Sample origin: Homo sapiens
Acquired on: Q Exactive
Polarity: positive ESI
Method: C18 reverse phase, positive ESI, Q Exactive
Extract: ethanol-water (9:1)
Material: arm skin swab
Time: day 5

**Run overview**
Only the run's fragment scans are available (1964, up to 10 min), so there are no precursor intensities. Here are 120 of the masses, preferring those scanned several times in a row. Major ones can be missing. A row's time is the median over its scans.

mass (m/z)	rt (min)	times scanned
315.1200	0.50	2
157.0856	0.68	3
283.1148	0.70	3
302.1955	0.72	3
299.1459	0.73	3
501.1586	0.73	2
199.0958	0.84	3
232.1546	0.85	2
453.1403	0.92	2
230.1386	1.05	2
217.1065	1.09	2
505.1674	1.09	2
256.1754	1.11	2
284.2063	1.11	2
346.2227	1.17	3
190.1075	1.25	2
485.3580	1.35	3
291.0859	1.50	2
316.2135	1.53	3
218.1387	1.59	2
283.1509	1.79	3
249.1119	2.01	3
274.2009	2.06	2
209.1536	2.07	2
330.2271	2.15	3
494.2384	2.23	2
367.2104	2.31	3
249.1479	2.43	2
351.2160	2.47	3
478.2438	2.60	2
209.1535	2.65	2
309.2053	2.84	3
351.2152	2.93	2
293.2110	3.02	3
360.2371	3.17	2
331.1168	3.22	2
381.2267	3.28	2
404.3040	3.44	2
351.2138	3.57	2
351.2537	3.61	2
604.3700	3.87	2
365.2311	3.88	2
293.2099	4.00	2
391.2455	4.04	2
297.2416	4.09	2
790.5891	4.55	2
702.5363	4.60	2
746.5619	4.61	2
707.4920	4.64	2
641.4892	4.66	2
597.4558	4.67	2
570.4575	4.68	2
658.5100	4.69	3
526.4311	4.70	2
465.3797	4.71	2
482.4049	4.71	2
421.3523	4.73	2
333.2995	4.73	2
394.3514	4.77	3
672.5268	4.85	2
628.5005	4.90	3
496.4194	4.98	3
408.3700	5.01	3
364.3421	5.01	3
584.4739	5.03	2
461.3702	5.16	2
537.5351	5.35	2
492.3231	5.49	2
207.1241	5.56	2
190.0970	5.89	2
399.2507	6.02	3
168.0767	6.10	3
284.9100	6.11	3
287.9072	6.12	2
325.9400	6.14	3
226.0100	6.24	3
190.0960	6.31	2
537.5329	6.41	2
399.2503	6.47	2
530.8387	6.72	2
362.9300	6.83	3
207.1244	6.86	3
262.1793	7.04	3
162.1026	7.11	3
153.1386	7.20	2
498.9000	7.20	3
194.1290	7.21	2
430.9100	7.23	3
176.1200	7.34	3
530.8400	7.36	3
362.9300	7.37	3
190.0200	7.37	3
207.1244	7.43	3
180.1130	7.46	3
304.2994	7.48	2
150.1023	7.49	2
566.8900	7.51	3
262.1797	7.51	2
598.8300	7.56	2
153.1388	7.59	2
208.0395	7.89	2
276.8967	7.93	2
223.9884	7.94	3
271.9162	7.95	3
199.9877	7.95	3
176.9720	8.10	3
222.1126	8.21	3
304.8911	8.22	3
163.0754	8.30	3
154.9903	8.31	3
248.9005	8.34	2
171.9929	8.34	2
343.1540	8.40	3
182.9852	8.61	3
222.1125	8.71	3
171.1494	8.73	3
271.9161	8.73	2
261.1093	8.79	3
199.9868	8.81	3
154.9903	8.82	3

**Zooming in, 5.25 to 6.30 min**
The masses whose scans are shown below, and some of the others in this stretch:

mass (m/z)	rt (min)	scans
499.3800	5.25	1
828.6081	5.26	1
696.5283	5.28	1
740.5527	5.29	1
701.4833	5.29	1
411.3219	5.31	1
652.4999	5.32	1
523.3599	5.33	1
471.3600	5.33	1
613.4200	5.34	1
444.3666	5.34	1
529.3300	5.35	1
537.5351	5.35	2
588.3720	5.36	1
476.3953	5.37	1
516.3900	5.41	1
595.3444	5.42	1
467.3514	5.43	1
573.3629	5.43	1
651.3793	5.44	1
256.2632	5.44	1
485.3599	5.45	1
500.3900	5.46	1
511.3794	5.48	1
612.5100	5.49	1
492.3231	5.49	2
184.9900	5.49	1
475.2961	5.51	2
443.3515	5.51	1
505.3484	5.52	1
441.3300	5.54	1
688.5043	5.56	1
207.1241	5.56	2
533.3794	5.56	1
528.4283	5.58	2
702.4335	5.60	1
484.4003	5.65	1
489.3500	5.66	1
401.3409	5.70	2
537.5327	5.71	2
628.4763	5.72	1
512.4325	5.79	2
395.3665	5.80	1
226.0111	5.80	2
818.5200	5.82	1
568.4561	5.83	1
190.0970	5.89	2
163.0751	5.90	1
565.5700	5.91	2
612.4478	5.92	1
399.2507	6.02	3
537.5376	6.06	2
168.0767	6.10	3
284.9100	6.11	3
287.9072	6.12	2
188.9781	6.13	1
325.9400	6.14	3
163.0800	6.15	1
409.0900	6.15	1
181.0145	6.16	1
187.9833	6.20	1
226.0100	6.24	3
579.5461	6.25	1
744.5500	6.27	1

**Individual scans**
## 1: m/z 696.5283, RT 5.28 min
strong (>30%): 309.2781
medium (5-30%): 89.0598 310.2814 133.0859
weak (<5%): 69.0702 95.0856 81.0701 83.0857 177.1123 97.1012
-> [M+NH4]+ of C36H70O11; a weak lead is CCCCCCCCC=CCCCCCCCC(=O)OCCOCCOCCOCCOCCOCCOCCOCCOCCO or something close to it. (p = 0.65).
Peak formulas, by exact mass: 89.0598 = C4H9O2+ | 133.0859 = C6H13O3+ | 309.2781 = C20H37O2+

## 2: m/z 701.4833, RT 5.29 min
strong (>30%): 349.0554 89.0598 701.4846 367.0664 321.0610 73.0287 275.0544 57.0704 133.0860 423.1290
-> Comes out with scan 1, and the two masses fit one molecule, C36H70O11, as [M+NH4]+ there and [M+Na]+ here. That would make the ion C36H70NaO11+.
Peak formulas, by exact mass: 57.0704 = C4H9+ | 73.0287 = C3H5O2+ | 89.0598 = C4H9O2+ | 133.0860 = C6H13O3+ | 701.4846 = C36H70NaO11+ (precursor)

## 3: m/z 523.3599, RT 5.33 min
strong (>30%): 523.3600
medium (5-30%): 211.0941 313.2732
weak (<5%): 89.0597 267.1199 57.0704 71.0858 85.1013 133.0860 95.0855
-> Tentative composition C28H52NaO7+.
Peak formulas, by exact mass: 57.0704 = C4H9+ | 71.0858 = C5H11+ | 85.1013 = C6H13+ | 95.0855 = C7H11+ | 211.0941 = C9H16NaO4+ | 267.1199 = C12H20NaO5+ | 313.2732 = C19H37O3+ | 523.3600 = C28H52NaO7+ (precursor)

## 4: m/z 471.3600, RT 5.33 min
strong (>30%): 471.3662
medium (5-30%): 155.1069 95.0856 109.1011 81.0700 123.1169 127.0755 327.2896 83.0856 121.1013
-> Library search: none. Formula candidates: C26H51N2O3S+, score 0.22; C27H52O4P+, score 0.18; C29H47N2O3+, score 0.11. Fragments with one fitting formula: 123.1169 C9H15+, 121.1013 C9H13+, 109.1011 C8H13+, 95.0856 C7H11+, 83.0856 C6H11+, 81.0700 C6H9+.

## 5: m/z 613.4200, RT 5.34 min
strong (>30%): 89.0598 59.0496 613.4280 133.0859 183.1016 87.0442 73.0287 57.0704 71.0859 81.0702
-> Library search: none. Formula candidates: C34H62O7P+, score 0.19. Fragments with one fitting formula: 89.0598 C4H9O2+, 87.0442 C4H7O2+, 81.0702 C6H9+, 73.0287 C3H5O2+, 71.0859 C5H11+, 59.0496 C3H7O+, 57.0704 C4H9+.

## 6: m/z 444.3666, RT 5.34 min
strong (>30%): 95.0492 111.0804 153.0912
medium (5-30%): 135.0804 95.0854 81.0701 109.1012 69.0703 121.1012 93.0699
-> Tentative composition C25H50NO5+. (p = 0.69).
Peak formulas, by exact mass: 69.0703 = C5H9+ | 81.0701 = C6H9+ | 93.0699 = C7H9+ | 95.0492 = C6H7O+ | 95.0854 = C7H11+ | 109.1012 = C8H13+ | 111.0804 = C7H11O+ | 121.1012 = C9H13+ | 135.0804 = C9H11O+ | 153.0912 = C9H13O2+

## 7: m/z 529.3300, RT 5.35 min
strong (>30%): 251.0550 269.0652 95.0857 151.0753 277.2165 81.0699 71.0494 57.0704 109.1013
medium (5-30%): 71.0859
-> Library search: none. Formula candidates: C28H50O7P+, score 0.22. Fragments with one fitting formula: 109.1013 C8H13+, 95.0857 C7H11+, 81.0699 C6H9+, 71.0859 C5H11+, 57.0704 C4H9+.

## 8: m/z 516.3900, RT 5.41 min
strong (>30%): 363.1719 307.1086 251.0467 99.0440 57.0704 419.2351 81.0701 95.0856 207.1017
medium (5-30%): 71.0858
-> C28H54NO7+; most likely C28H50O7 as [M+NH4]+. No structure assigned. (p = 0.94).
Peak formulas, by exact mass: 57.0704 = C4H9+ | 71.0858 = C5H11+ | 81.0701 = C6H9+ | 95.0856 = C7H11+ | 99.0440 = C5H7O2+ | 207.1017 = C12H15O3+

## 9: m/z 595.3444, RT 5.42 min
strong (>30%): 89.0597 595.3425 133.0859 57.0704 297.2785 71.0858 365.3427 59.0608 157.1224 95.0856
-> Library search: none. Formula candidates: C32H51O10+, score 0.09. Fragments with one fitting formula: 95.0856 C7H11+, 89.0597 C4H9O2+, 71.0858 C5H11+, 59.0608 C2H7N2+, 57.0704 C4H9+.

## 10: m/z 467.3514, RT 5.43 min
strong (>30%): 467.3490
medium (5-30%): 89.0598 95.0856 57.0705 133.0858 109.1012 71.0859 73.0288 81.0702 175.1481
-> Tentative composition C29H48NaO3+. Another ion of the same compound would help confirm this. (p = 0.55).
Peak formulas, by exact mass: 57.0705 = C4H9+ | 71.0859 = C5H11+ | 73.0288 = C3H5O2+ | 81.0702 = C6H9+ | 95.0856 = C7H11+ | 109.1012 = C8H13+ | 175.1481 = C13H19+ | 467.3490 = C29H48NaO3+ (precursor)

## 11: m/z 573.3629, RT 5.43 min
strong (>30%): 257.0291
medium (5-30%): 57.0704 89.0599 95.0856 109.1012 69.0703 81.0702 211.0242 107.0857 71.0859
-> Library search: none. No formula scored well. Fragments with one fitting formula: 109.1012 C8H13+, 107.0857 C8H11+, 95.0856 C7H11+, 89.0599 C4H9O2+, 81.0702 C6H9+, 71.0859 C5H11+, 69.0703 C5H9+, 57.0704 C4H9+.

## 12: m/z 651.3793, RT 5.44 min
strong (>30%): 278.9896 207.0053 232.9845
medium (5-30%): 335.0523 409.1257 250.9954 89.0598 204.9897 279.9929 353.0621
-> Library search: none. No formula scored well. Fragments with one fitting formula: 89.0598 C4H9O2+.

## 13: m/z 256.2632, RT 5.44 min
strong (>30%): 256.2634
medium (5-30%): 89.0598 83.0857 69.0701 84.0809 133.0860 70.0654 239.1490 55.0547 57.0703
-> C16H34NO+; most likely C16H33NO as [M+H]+. No structure assigned. (p = 0.71).
Peak formulas, by exact mass: 55.0547 = C4H7+ | 57.0703 = C4H9+ | 69.0701 = C5H9+ | 70.0654 = C4H8N+ | 83.0857 = C6H11+ | 84.0809 = C5H10N+ | 256.2634 = C16H34NO+ (precursor)

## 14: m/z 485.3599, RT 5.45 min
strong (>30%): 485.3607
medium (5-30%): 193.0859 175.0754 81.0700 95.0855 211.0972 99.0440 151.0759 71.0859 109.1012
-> Tentative composition C31H49O4+. This scan alone may not settle the call. (p = 0.72).
Peak formulas, by exact mass: 71.0859 = C5H11+ | 81.0700 = C6H9+ | 95.0855 = C7H11+ | 99.0440 = C5H7O2+ | 109.1012 = C8H13+ | 151.0759 = C9H11O2+ | 175.0754 = C11H11O2+ | 193.0859 = C11H13O3+ | 211.0972 = C11H15O4+ | 485.3607 = C31H49O4+ (precursor)

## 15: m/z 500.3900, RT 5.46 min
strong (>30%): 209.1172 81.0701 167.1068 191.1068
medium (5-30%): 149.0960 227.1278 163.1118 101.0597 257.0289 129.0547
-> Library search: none. No formula scored well. Fragments with one fitting formula: 81.0701 C6H9+.

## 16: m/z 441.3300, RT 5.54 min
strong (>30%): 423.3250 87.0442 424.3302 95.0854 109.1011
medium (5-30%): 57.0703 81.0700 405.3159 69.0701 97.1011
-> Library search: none. No formula scored well. Fragments with one fitting formula: 109.1011 C8H13+, 97.1011 C7H13+, 95.0854 C7H11+, 87.0442 C4H7O2+, 81.0700 C6H9+, 69.0701 C5H9+, 57.0703 C4H9+.

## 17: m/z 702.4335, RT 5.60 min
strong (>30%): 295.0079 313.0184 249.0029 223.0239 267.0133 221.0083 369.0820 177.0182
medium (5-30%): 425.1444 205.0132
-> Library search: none. Formula candidates: C36H65NO10P+, score 0.26.

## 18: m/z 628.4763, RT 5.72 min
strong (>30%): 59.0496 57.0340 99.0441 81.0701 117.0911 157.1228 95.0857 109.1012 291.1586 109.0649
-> Tentative composition C35H66NO8+. (p = 0.59).
Peak formulas, by exact mass: 57.0340 = C3H5O+ | 59.0496 = C3H7O+ | 81.0701 = C6H9+ | 95.0857 = C7H11+ | 99.0441 = C5H7O2+ | 109.0649 = C7H9O+ | 109.1012 = C8H13+ | 117.0911 = C6H13O2+ | 157.1228 = C9H17O2+ | 291.1586 = C17H23O4+

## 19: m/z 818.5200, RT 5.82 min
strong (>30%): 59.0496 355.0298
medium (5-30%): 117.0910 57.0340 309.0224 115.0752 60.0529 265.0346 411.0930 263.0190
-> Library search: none. No formula scored well. Fragments with one fitting formula: 59.0496 C3H7O+, 57.0340 C3H5O+.

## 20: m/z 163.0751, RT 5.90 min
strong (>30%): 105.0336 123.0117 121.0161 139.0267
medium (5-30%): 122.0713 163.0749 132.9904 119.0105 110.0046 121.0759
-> Composition C10H11O2+; not identified further.

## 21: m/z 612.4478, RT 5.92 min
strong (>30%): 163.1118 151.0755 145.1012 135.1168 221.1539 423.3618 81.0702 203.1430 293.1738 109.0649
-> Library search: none. Formula candidates: C34H62NO8+, score 0.55. Assuming C34H62NO8+: assigned product ions: 293.1738 C17H25O4+, 221.1539 C14H21O2+, 203.1430 C14H19O+, 163.1118 C11H15O+, 151.0755 C9H11O2+, 145.1012 C11H13+, 135.1168 C10H15+, 109.0649 C7H9O+, 81.0702 C6H9+.

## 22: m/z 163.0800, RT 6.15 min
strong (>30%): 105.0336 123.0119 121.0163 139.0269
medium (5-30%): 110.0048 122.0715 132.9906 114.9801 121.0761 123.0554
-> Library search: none. No formula scored well.

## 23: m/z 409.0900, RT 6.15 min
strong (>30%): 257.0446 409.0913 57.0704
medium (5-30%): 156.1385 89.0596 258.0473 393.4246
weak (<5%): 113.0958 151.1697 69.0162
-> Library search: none. No formula scored well. Fragments with one fitting formula: 89.0596 C4H9O2+, 57.0704 C4H9+.

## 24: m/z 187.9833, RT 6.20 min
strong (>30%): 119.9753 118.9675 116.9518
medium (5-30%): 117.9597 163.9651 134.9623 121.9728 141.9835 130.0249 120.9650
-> Reads as inorganic or metal-containing ion. (p = 0.80)

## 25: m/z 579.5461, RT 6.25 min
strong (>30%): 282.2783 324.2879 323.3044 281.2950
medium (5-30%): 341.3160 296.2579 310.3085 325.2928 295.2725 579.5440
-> C36H71N2O3+; most likely C36H70N2O3 as [M+H]+. No structure assigned. (p = 0.82).
Peak formulas, by exact mass: 281.2950 = C18H37N2+ | 282.2783 = C18H36NO+ | 295.2725 = C18H35N2O+ | 296.2579 = C18H34NO2+ | 310.3085 = C20H40NO+ | 323.3044 = C20H39N2O+ | 324.2879 = C20H38NO2+ | 341.3160 = C20H41N2O2+ | 579.5440 = C36H71N2O3+ (precursor)
Possible structures for C36H70N2O3 [M+H]+ (probability): CCCCCCCCCCCCCCCC(=O)NCCN(C(C)=O)C(=O)CCCCCCCCCCCCCCC (in silico): 0.13 | CCCCCCCCCCCCCCCC(=O)N(CCNC(C)=O)C(=O)CCCCCCCCCCCCCCC (in silico): 0.03 | something else: 0.84

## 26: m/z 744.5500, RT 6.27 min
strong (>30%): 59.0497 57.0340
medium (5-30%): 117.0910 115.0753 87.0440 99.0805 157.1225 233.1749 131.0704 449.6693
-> Tentative composition C37H78NO13+. (p = 0.51).
Peak formulas, by exact mass: 57.0340 = C3H5O+ | 59.0497 = C3H7O+ | 87.0440 = C4H7O2+ | 99.0805 = C6H11O+ | 115.0753 = C6H11O2+ | 117.0910 = C6H13O2+ | 131.0704 = C6H11O3+ | 157.1225 = C9H17O2+ | 233.1749 = C12H25O4+

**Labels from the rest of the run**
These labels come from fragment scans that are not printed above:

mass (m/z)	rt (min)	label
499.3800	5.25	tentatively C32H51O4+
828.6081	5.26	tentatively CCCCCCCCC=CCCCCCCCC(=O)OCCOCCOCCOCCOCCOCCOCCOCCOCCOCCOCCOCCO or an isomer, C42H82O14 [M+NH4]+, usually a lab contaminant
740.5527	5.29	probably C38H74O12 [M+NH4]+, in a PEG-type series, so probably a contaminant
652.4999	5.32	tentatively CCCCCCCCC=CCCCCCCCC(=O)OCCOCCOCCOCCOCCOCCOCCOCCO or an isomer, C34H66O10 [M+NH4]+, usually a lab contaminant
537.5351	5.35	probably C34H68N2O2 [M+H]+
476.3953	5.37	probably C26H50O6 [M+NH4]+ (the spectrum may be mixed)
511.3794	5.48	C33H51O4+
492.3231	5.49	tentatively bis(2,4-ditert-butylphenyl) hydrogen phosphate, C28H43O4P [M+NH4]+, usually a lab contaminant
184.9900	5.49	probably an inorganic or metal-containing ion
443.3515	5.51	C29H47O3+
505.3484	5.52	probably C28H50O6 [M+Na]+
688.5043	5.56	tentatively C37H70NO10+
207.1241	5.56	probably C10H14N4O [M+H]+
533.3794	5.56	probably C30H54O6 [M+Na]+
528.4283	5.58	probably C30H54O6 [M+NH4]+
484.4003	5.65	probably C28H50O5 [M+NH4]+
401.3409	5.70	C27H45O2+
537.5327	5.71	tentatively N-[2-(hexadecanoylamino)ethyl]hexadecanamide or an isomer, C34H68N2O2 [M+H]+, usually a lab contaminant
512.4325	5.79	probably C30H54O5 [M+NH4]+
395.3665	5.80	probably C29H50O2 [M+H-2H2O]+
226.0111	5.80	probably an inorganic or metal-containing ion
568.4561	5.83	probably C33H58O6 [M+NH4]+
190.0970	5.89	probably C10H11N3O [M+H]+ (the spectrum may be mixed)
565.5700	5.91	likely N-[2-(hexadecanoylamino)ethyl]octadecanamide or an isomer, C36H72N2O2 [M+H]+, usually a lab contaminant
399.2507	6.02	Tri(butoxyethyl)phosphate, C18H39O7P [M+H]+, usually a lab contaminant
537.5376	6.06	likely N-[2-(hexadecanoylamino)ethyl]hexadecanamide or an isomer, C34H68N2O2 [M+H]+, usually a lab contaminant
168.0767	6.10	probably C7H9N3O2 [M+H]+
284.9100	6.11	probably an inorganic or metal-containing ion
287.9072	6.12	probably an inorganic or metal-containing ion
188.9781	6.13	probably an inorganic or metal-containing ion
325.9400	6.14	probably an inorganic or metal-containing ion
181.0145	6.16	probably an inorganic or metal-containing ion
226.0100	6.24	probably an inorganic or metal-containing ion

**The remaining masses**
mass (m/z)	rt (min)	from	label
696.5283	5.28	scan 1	tentatively CCCCCCCCC=CCCCCCCCC(=O)OCCOCCOCCOCCOCCOCCOCCOCCOCCO or an isomer, C36H70O11 [M+NH4]+, usually a lab contaminant
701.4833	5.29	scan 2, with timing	probably [M+Na]+ of the molecule that gives 696.5283 (C36H70O11), usually a lab contaminant
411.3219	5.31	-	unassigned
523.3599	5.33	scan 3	tentatively C28H52NaO7+
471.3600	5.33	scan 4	unassigned
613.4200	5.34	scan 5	unassigned
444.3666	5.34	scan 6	tentatively C25H50NO5+
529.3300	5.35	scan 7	unassigned
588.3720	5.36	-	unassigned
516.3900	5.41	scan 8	probably C28H50O7 [M+NH4]+
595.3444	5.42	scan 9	unassigned
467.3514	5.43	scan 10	tentatively C29H48NaO3+
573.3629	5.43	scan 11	unassigned
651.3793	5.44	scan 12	unassigned
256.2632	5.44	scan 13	probably C16H33NO [M+H]+
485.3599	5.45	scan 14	tentatively C31H49O4+
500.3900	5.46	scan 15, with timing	probably [M+NH4]+ of the molecule that gives 505.3484 (C28H50O6)
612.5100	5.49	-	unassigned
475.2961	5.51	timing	probably [M+H]+ of the molecule that gives 492.3231 (C28H43O4P), usually a lab contaminant
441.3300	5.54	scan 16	unassigned
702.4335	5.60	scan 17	unassigned
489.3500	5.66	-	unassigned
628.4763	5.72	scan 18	tentatively C35H66NO8+
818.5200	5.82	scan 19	unassigned
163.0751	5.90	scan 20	probably C10H11O2+
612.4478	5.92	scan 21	unassigned
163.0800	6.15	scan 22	unassigned
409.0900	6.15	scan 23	unassigned
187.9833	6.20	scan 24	probably an inorganic or metal-containing ion
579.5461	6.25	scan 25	probably C36H70N2O3 [M+H]+
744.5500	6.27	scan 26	tentatively C37H78NO13+

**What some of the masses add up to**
- At 5.28 min, 2 masses probably come from one molecule, tentatively CCCCCCCCC=CCCCCCCCC(=O)OCCOCCOCCOCCOCCOCCOCCOCCOCCO or an isomer (C36H70O11), usually a lab contaminant: 696.5283 [M+NH4]+ and 701.4833 [M+Na]+.
- At 5.49 min, 2 masses probably come from one molecule, tentatively bis(2,4-ditert-butylphenyl) hydrogen phosphate (C28H43O4P), usually a lab contaminant: 492.3231 [M+NH4]+ and 475.2961 [M+H]+.
- At 5.52 min, 2 masses probably come from one molecule, C28H50O6: 505.3484 [M+Na]+ and 500.3900 [M+NH4]+.